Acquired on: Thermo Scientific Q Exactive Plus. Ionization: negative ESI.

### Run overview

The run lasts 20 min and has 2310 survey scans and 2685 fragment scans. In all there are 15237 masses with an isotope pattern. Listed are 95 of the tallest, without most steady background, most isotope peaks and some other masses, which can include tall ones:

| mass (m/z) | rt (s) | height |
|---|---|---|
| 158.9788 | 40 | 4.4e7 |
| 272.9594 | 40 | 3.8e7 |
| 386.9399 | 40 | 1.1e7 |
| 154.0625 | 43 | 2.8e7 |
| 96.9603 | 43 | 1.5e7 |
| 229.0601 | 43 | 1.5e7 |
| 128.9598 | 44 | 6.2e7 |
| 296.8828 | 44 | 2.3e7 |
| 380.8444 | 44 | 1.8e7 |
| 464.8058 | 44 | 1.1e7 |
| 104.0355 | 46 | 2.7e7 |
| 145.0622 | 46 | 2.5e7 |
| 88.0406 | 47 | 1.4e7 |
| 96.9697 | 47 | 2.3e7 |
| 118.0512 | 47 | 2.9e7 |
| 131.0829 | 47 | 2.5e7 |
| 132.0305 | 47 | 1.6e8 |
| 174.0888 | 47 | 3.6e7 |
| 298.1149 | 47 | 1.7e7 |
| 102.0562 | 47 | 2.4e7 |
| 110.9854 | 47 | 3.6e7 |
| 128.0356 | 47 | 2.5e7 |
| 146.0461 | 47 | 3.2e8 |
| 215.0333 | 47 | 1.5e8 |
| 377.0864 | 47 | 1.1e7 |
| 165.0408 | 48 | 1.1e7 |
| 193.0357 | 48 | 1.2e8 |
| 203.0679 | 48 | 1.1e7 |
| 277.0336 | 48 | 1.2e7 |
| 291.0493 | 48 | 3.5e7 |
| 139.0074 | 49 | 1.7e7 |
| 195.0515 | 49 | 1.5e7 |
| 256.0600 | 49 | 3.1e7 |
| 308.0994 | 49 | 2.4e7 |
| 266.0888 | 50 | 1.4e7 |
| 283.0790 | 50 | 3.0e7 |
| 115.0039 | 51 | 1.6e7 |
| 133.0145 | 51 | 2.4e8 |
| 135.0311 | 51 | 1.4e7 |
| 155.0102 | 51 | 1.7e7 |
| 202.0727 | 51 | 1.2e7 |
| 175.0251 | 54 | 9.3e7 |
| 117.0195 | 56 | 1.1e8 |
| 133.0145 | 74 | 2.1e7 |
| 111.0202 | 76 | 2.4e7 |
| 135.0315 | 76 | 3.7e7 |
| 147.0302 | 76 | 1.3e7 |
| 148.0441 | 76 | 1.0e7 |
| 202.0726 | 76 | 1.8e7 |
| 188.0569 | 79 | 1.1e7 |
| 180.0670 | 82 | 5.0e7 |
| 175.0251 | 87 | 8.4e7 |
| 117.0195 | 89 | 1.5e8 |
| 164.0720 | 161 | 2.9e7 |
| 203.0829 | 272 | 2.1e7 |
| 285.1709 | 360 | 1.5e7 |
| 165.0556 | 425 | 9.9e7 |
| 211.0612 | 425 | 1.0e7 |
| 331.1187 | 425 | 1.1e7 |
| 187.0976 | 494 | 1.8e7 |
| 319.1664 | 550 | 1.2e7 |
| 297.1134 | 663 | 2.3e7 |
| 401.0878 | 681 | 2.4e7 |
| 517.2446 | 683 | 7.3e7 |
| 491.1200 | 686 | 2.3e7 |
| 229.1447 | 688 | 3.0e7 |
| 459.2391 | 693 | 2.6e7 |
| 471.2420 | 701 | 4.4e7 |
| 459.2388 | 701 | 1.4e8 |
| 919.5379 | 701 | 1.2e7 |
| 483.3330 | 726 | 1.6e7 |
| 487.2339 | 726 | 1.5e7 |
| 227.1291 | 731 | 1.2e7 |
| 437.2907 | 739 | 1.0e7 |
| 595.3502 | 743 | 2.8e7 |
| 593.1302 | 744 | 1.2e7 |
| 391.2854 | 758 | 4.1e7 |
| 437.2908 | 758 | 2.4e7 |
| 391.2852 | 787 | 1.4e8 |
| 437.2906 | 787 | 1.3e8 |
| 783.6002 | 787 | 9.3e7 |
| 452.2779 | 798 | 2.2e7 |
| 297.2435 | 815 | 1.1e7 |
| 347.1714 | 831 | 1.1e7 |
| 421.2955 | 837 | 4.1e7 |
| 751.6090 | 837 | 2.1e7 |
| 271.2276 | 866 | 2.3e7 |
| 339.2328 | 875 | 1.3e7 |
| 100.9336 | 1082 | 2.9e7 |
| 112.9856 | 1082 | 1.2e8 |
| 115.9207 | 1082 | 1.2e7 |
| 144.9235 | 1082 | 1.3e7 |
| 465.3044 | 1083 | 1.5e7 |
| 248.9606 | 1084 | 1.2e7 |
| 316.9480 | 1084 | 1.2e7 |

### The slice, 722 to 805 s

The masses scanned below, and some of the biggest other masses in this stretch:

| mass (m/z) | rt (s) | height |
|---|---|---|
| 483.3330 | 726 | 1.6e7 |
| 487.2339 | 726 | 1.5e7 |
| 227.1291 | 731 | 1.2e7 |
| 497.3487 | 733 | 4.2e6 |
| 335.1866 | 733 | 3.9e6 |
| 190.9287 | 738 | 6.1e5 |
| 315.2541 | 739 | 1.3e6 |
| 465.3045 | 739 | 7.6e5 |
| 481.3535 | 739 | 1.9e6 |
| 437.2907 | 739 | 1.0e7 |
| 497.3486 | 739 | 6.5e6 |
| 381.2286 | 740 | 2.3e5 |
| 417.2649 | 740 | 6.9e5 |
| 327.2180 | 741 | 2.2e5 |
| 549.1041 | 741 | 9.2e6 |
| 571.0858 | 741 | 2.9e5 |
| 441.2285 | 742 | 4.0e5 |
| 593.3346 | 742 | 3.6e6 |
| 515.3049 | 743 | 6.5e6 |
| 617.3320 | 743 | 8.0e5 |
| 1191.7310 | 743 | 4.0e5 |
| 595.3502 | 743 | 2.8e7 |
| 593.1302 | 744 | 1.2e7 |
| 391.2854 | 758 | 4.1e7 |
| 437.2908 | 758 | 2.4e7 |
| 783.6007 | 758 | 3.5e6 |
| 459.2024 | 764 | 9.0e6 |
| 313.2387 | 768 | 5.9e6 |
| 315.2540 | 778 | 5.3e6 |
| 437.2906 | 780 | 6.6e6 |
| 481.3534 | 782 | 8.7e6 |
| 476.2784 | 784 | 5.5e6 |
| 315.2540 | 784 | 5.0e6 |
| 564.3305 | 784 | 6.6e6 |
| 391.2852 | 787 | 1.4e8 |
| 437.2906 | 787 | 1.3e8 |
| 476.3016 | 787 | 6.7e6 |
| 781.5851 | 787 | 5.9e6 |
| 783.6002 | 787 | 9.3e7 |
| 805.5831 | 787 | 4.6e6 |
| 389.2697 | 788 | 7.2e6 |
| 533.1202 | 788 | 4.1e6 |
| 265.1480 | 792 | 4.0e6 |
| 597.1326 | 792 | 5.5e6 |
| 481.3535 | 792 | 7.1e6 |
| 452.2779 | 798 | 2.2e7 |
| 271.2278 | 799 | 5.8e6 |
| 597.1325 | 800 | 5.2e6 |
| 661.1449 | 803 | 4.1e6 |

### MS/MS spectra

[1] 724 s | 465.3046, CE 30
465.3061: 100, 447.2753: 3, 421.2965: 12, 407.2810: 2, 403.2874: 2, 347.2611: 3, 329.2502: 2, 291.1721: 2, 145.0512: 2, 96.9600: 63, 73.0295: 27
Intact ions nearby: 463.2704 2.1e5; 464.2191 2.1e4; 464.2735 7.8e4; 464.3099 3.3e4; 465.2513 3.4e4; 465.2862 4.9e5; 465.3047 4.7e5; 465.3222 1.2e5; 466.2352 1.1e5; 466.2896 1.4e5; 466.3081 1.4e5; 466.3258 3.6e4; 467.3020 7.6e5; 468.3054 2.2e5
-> [M-H]- of C27H46O4S; probably cholesterol sulfate, CC(C)CCCC(C)C1CCC2C3CC=C4CC(OS(=O)(=O)O)CCC4(C)C3CCC12C or a near isomer. (p = 0.78) Likely class: Steroids and steroid derivatives. The spectrum may be mixed.
Possible structures for C27H46O4S [M-H]- (probability):
cholesterol sulfate, CC(C)CCCC(C)C1CCC2C3CC=C4CC(OS(=O)(=O)O)CCC4(C)C3CCC12C 0.40
CC(CCC(C)(C)C)C1CCC2C3CC=C4CC(OS(=O)(=O)O)CCC4(C)C3CCC12C 0.04
CC(C)CCCC(C)C1CC2C3CC=C4CC(OS(=O)(=O)O)CCC4(C)C3CCC2(C)C1 0.03
CC(C)CCCC(C)C1CCC2C3CC=C4CCCC(OS(=O)(=O)O)C4(C)C3CCC12C 0.03
none of these 0.50
Peak assignments:
73.0295 C3H5O2-
96.9600 HO4S-
347.2611 C19H39O3S-
465.3061 C27H45O4S- (precursor)

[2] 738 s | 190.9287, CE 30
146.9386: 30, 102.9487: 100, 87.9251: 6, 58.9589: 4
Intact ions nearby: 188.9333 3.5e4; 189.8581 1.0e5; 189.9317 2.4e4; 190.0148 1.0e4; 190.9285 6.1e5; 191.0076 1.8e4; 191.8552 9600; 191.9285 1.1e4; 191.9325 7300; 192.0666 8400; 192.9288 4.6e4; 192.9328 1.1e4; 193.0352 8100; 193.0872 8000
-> Reads as inorganic or metal-containing ion. (p = 0.80)

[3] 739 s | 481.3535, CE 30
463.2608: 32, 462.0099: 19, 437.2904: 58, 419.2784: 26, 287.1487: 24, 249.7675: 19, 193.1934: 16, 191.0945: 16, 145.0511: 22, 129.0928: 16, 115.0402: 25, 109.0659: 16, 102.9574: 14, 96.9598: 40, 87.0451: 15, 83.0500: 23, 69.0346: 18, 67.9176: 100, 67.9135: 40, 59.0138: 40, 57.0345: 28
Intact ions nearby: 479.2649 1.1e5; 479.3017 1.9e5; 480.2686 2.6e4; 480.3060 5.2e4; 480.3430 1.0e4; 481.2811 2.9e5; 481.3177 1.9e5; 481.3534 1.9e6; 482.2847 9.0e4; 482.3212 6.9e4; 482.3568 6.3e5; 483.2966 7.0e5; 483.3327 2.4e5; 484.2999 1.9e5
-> No annotation.

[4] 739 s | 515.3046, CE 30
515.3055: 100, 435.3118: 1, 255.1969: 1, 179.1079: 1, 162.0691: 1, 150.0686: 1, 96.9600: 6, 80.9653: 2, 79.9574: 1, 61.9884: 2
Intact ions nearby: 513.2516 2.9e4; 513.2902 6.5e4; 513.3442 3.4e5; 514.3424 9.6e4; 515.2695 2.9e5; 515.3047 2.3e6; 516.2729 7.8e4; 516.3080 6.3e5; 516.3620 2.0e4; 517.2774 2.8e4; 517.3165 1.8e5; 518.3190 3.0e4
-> Composition C27H47O7S-; not identified further. (p = 0.94). Likely class: Steroids and steroid derivatives. A better scan would help confirm this.
Peak assignments:
80.9653 HO3S-
96.9600 HO4S-
150.0686 C9H10O2-•
179.1079 C11H15O2-
255.1969 C15H27O3-
435.3118 C26H43O5-
515.3055 C27H47O7S- (precursor)

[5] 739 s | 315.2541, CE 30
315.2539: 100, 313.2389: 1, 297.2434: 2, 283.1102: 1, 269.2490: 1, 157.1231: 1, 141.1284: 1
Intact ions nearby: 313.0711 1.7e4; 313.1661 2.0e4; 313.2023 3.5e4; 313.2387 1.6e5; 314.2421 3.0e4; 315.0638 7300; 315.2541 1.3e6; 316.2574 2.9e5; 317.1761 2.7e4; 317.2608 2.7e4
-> Composition C18H35O4-; not identified further. (p = 1.00). Likely class: Fatty Acyls.
Peak assignments:
141.1284 C9H17O-
157.1231 C9H17O2-
269.2490 C17H33O2-
297.2434 C18H33O3-
315.2539 C18H35O4- (precursor)

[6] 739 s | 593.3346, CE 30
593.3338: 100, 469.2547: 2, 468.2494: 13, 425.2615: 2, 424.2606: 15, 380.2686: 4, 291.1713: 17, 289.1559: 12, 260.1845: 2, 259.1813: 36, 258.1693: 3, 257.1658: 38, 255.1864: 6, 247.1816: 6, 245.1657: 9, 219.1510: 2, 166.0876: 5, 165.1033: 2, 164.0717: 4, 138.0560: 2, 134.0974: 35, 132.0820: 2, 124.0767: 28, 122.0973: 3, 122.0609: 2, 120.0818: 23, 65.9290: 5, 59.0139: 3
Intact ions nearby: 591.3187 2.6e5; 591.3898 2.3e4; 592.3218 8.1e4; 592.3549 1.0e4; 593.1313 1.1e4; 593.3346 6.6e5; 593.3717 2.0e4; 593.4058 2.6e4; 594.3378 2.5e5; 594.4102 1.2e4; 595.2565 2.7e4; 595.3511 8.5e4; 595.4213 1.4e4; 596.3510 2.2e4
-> Tentative formulas, best first: C33H45N4O6- 0.15.

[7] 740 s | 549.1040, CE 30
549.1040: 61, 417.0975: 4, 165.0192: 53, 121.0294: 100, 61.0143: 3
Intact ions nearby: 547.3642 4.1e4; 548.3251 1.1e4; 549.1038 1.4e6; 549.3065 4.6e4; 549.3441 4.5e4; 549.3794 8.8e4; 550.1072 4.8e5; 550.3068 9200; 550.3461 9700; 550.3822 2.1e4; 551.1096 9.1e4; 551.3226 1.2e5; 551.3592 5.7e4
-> [M-H]- of C28H22O12; a weak lead is O=C(O)c1ccc(C(=O)OCCOC(=O)c2ccc(C(=O)OCCOC(=O)c3ccc(C(=O)O)cc3)cc2)cc1 or something close to it. (p = 0.50).
Possible structures for C28H22O12 [M-H]- (probability):
O=C(O)c1ccc(C(=O)OCCOC(=O)c2ccc(C(=O)OCCOC(=O)c3ccc(C(=O)O)cc3)cc2)cc1 0.38
none of these 0.62
Peak assignments:
121.0294 C7H5O2-
165.0192 C8H5O4-
549.1040 C28H21O12- (precursor)

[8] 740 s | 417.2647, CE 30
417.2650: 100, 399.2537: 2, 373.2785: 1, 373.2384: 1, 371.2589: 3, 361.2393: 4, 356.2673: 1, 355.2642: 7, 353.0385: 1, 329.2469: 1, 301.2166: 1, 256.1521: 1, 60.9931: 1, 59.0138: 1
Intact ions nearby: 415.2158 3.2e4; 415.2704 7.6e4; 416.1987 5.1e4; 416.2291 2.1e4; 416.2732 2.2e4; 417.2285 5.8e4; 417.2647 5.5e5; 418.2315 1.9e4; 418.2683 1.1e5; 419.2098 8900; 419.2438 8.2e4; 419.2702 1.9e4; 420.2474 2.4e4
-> Composition C25H37O5-; not identified further. (p = 1.00).
Peak assignments:
59.0138 C2H3O2-
60.9931 CHO3-
301.2166 C20H29O2-
329.2469 C22H33O2-
355.2642 C24H35O2-
361.2393 C22H33O4-
371.2589 C24H35O3-
373.2384 C23H33O4-
399.2537 C25H35O4-
417.2650 C25H37O5- (precursor)

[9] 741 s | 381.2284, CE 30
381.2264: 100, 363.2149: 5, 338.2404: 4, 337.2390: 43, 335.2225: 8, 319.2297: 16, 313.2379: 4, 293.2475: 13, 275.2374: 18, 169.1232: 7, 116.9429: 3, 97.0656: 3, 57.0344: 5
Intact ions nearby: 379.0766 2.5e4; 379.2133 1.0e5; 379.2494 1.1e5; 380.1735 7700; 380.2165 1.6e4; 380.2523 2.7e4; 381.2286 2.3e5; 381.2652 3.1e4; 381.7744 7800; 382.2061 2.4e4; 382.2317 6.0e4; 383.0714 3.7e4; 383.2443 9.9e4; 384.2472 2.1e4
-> Composition C21H33O6-; not identified further. (p = 0.96).
Peak assignments:
57.0344 C3H5O-
97.0656 C6H9O-
169.1232 C10H17O2-
275.2374 C19H31O-
293.2475 C19H33O2-
335.2225 C20H31O4-
337.2390 C20H33O4-
381.2264 C21H33O6- (precursor)

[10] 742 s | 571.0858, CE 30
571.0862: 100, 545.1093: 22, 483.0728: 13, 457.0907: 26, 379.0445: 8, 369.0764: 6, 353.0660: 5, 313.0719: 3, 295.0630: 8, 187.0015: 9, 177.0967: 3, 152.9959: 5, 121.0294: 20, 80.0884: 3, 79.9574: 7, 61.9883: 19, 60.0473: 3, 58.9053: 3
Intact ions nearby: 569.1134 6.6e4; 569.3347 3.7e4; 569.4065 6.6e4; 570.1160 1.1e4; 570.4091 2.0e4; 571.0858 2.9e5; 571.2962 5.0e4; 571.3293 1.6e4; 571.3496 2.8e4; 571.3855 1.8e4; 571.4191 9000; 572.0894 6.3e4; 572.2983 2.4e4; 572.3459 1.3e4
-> Appears at about the same time as scan 7, and together they fit one molecule, C28H22O12, as [M-H]- there and [M+Na-2H]- here. That would make the ion C28H20NaO12-.
Peak assignments:
121.0294 C7H5O2-
313.0719 C17H13O6-
353.0660 C19H13O7-
369.0764 C23H13O5-
483.0728 C27H15O9-
571.0862 C28H20NaO12- (precursor)

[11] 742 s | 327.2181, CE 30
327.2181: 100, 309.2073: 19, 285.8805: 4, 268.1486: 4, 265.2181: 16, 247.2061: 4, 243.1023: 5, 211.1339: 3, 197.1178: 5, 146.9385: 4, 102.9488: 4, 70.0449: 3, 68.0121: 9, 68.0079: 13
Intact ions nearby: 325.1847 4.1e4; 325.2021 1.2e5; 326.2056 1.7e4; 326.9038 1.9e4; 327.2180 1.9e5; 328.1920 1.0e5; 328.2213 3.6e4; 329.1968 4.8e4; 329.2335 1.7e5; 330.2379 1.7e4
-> Composition C18H31O5-; not identified further. (p = 0.96). Likely class: Fatty Acyls.
Peak assignments:
197.1178 C11H17O3-
211.1339 C12H19O3-
247.2061 C17H27O-
265.2181 C17H29O2-
309.2073 C18H29O4-
327.2181 C18H31O5- (precursor)

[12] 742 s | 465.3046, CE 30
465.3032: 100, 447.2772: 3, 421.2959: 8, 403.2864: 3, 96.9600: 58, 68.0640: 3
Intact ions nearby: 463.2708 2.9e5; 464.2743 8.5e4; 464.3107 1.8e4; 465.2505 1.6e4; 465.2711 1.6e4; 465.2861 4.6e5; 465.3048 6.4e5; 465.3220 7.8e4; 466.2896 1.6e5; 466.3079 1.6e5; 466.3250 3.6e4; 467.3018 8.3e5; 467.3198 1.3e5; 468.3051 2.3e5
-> [M-H]- of C27H46O4S; probably cholesterol sulfate, CC(C)CCCC(C)C1CCC2C3CC=C4CC(OS(=O)(=O)O)CCC4(C)C3CCC12C or a near isomer. (p = 0.80). Likely class: Steroids and steroid derivatives.
Possible structures for C27H46O4S [M-H]- (probability):
cholesterol sulfate, CC(C)CCCC(C)C1CCC2C3CC=C4CC(OS(=O)(=O)O)CCC4(C)C3CCC12C 0.40
CC(CCC(C)(C)C)C1CCC2C3CC=C4CC(OS(=O)(=O)O)CCC4(C)C3CCC12C 0.04
CC(C)CCCC(C)C1CC2C3CC=C4CC(OS(=O)(=O)O)CCC4(C)C3CCC2(C)C1 0.03
CC(C)CCCC(C)C1CCC2C3CC=C4CCCC(OS(=O)(=O)O)C4(C)C3CCC12C 0.03
none of these 0.50
Peak assignments:
96.9600 HO4S-
403.2864 C25H39O4-
465.3032 C27H45O4S- (precursor)

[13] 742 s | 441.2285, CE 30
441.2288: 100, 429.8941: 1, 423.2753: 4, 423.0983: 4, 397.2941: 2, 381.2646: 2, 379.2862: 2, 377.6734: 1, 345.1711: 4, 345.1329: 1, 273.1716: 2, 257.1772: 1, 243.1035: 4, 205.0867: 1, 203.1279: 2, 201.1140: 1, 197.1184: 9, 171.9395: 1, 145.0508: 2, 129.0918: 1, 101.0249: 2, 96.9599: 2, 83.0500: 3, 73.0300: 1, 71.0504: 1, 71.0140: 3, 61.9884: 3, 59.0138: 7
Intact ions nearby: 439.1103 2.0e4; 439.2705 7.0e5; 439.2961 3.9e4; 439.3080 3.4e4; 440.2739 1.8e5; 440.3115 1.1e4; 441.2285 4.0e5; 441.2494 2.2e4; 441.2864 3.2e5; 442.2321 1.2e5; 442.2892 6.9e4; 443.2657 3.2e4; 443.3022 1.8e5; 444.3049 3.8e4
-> Best ion formula, uncertain: C26H33O6-. (p = 0.68).
Peak assignments:
59.0138 C2H3O2-
71.0140 C3H3O2-
71.0504 C4H7O-
73.0300 C3H5O2-
83.0500 C5H7O-
101.0249 C4H5O3-
129.0918 C7H13O2-
145.0508 C6H9O4-
197.1184 C11H17O3-
201.1140 C10H17O4-
203.1279 C10H19O4-
205.0867 C12H13O3-
243.1035 C15H15O3-
273.1716 C14H25O5-
345.1329 C19H21O6-
345.1711 C20H25O5-
441.2288 C26H33O6- (precursor)

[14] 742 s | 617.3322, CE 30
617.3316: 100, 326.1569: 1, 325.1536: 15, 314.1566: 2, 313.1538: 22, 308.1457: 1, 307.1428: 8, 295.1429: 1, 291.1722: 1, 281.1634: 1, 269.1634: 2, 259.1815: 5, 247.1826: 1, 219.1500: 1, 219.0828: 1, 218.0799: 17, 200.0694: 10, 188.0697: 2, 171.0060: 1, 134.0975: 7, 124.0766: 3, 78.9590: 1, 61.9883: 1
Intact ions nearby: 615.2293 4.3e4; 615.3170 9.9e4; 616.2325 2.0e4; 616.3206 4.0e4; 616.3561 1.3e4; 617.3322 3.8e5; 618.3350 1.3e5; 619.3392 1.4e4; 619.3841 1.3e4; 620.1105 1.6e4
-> Tentatively Stercobilinogen, CCC1C(=O)NC(Cc2[nH]c(Cc3[nH]c(CC4NC(=O)C(C)C4CC)c(C)c3CCC(=O)O)c(CCC(=O)O)c2C)C1C (C33H48N4O6, [M+Na-2H]-). (p = 0.68). Likely class: Tetrapyrroles and derivatives. Another ion of the same compound would help confirm this.
Peak assignments:
124.0766 C7H10NO-
134.0975 C9H12N-
188.0697 C9H11NNaO2-
200.0694 C10H11NNaO2-
218.0799 C10H13NNaO3-
259.1815 C16H23N2O-
269.1634 C15H22N2NaO-
281.1634 C16H22N2NaO-
307.1428 C17H20N2NaO2-
313.1538 C16H22N2NaO3-
325.1536 C17H22N2NaO3-
617.3316 C33H46N4NaO6- (precursor)

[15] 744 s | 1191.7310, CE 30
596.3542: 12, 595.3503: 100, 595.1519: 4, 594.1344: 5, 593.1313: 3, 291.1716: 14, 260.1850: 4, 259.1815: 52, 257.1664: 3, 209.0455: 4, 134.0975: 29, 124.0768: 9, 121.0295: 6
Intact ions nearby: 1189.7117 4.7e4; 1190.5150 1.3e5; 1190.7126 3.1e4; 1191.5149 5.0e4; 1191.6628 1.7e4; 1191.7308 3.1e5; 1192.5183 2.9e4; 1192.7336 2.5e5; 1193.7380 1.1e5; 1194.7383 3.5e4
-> No annotation.

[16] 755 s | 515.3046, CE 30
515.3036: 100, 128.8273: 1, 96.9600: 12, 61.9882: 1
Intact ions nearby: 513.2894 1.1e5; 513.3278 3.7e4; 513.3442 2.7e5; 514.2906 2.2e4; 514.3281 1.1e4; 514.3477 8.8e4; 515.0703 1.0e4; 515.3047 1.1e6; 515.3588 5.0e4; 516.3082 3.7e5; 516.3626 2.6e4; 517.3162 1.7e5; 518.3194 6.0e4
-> C27H47O7S-; most likely C27H48O7S as [M-H]-. No structure assigned. (p = 0.94). Likely class: Steroids and steroid derivatives.
Possible structures for C27H48O7S [M-H]- (probability):
CC(CO)CCCC(C)C1CCC2C3C(O)CC4C(O)C(OS(=O)(=O)O)CCC4(C)C3CCC12C 0.15
CC(CCCC(C)C1CCC2C3C(O)CC4C(O)C(O)CCC4(C)C3CCC12C)COS(=O)(=O)O 0.11
CC(C)C(CCC(C)C1CC(O)C2C3CC(O)C4CC(O)CCC4(C)C3CCC12C)OS(=O)(=O)O 0.06
CC(CCCC(C)C1CCC2C1(C)CCC1C3(C)CCC(O)CC3CC(O)C12O)COS(=O)(=O)O 0.04
none of these 0.64
Peak assignments:
96.9600 HO4S-
515.3036 C27H47O7S- (precursor)

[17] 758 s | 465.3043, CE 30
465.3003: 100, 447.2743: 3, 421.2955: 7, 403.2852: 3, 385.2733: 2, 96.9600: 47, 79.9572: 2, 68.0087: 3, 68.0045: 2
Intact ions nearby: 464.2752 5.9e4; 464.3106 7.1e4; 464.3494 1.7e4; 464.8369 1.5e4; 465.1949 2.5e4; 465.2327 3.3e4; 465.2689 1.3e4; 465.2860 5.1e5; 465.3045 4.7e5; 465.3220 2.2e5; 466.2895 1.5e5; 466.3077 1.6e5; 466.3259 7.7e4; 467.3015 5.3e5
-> Tentative formulas, best first: C27H45O4S- 0.61. Top candidate: [M-H]- of C27H46O4S. Assuming C27H45O4S-: fragments: 403.2852 C25H39O4-, 96.9600 HO4S-. The spectrum may be mixed.

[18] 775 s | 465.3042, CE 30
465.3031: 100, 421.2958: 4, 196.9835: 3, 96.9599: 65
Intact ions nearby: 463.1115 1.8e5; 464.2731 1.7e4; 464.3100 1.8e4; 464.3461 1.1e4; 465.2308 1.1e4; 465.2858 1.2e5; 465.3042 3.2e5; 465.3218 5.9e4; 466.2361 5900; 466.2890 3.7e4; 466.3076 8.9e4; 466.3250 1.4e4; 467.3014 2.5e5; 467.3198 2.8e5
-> [M-H]- of C27H46O4S; a weak lead is cholesterol sulfate, CC(C)CCCC(C)C1CCC2C3CC=C4CC(OS(=O)(=O)O)CCC4(C)C3CCC12C or something close to it. (p = 0.64). Likely class: Steroids and steroid derivatives.
Possible structures for C27H46O4S [M-H]- (probability):
cholesterol sulfate, CC(C)CCCC(C)C1CCC2C3CC=C4CC(OS(=O)(=O)O)CCC4(C)C3CCC12C 0.48
5a-cholest-7-en-3b-ol sulfate, CC(C)CCCC(C)C1CCC2C3=CCC4CC(OS(=O)(=O)O)CCC4(C)C3CCC21C 0.05
none of these 0.47
Peak assignments:
96.9599 HO4S-
465.3031 C27H45O4S- (precursor)

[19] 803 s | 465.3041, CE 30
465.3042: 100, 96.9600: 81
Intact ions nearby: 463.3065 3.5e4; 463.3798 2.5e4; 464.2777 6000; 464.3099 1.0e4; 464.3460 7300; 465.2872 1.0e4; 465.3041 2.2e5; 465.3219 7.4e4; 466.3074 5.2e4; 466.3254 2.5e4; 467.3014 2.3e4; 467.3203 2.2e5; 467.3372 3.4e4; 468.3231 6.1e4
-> [M-H]- of C27H46O4S; a weak lead is cholesterol sulfate, CC(C)CCCC(C)C1CCC2C3CC=C4CC(OS(=O)(=O)O)CCC4(C)C3CCC12C or something close to it. (p = 0.64). Likely class: Steroids and steroid derivatives.
Possible structures for C27H46O4S [M-H]- (probability):
cholesterol sulfate, CC(C)CCCC(C)C1CCC2C3CC=C4CC(OS(=O)(=O)O)CCC4(C)C3CCC12C 0.43
CC(CCC(C)(C)C)C1CCC2C3CC=C4CC(OS(=O)(=O)O)CCC4(C)C3CCC12C 0.07
CC(C)CCCC(C)C1CC2C3CC=C4CC(OS(=O)(=O)O)CCC4(C)C3CCC2(C)C1 0.06
5a-cholest-7-en-3b-ol sulfate, CC(C)CCCC(C)C1CCC2C3=CCC4CC(OS(=O)(=O)O)CCC4(C)C3CCC21C 0.04
none of these 0.40
Peak assignments:
96.9600 HO4S-
465.3042 C27H45O4S- (precursor)

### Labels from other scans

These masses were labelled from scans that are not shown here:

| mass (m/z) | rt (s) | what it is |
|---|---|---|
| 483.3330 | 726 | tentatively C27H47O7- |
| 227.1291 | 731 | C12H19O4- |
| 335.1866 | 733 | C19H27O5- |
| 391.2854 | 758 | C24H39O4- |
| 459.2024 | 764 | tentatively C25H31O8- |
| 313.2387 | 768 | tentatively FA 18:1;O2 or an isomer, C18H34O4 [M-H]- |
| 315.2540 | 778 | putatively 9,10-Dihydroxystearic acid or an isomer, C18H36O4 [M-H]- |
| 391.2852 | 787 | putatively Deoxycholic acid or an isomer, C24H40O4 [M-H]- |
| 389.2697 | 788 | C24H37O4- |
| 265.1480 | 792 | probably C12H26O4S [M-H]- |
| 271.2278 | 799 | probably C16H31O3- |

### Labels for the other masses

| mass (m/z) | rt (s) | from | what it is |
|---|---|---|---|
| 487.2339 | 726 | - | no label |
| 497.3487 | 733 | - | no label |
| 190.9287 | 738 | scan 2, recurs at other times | probably an inorganic or metal-containing ion (perhaps background, or a peak's tail) |
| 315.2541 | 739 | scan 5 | C18H35O4- |
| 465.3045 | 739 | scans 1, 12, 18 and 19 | likely cholesterol sulfate or an isomer, C27H46O4S [M-H]- (the spectrum may be mixed) |
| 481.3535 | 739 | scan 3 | no label |
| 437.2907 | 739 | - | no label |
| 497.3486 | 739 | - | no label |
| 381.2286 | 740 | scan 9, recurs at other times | C21H33O6- (perhaps background, or a peak's tail) |
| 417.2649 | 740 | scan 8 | C25H37O5- |
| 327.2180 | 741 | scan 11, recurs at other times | C18H31O5- (perhaps background, or a peak's tail) |
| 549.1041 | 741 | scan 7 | tentatively O=C(O)c1ccc(C(=O)OCCOC(=O)c2ccc(C(=O)OCCOC(=O)c3ccc(C(=O)O)cc3)cc2)cc1 or an isomer, C28H22O12 [M-H]-, usually a lab contaminant |
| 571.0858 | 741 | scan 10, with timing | probably [M+Na-2H]- of the molecule that gives 549.1041 (C28H22O12), usually a lab contaminant |
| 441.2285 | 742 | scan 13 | tentatively C26H33O6- |
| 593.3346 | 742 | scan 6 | no label |
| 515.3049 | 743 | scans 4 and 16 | probably C27H48O7S [M-H]- |
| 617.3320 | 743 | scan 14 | tentatively Stercobilinogen, C33H48N4O6 [M+Na-2H]- |
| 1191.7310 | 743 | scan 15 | no label |
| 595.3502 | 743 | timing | probably [M-H]- of the molecule that gives 617.3320 (tentatively Stercobilinogen) |
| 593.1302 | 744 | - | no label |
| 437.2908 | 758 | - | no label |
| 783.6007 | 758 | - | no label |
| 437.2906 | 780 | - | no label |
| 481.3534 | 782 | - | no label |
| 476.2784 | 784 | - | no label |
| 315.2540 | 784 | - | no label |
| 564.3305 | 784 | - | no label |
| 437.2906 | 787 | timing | probably [M+HCOO]- of the molecule that gives 391.2852 (putatively Deoxycholic acid or an isomer) |
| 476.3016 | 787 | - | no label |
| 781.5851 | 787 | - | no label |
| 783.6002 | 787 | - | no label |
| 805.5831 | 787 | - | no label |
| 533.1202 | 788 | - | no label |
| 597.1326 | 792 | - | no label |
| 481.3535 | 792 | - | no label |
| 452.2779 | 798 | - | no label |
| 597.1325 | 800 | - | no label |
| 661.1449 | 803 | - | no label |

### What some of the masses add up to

- At 741 s, 2 masses probably come from one molecule, tentatively O=C(O)c1ccc(C(=O)OCCOC(=O)c2ccc(C(=O)OCCOC(=O)c3ccc(C(=O)O)cc3)cc2)cc1 or an isomer (C28H22O12), usually a lab contaminant: 549.1041 [M-H]- and 571.0858 [M+Na-2H]-.
- At 743 s, 2 masses probably come from one molecule, tentatively Stercobilinogen (C33H48N4O6): 617.3320 [M+Na-2H]- and 595.3502 [M-H]-.
- At 787 s, 2 masses probably come from one molecule, putatively Deoxycholic acid or an isomer (C24H40O4): 391.2852 [M-H]- and 437.2906 [M+HCOO]-.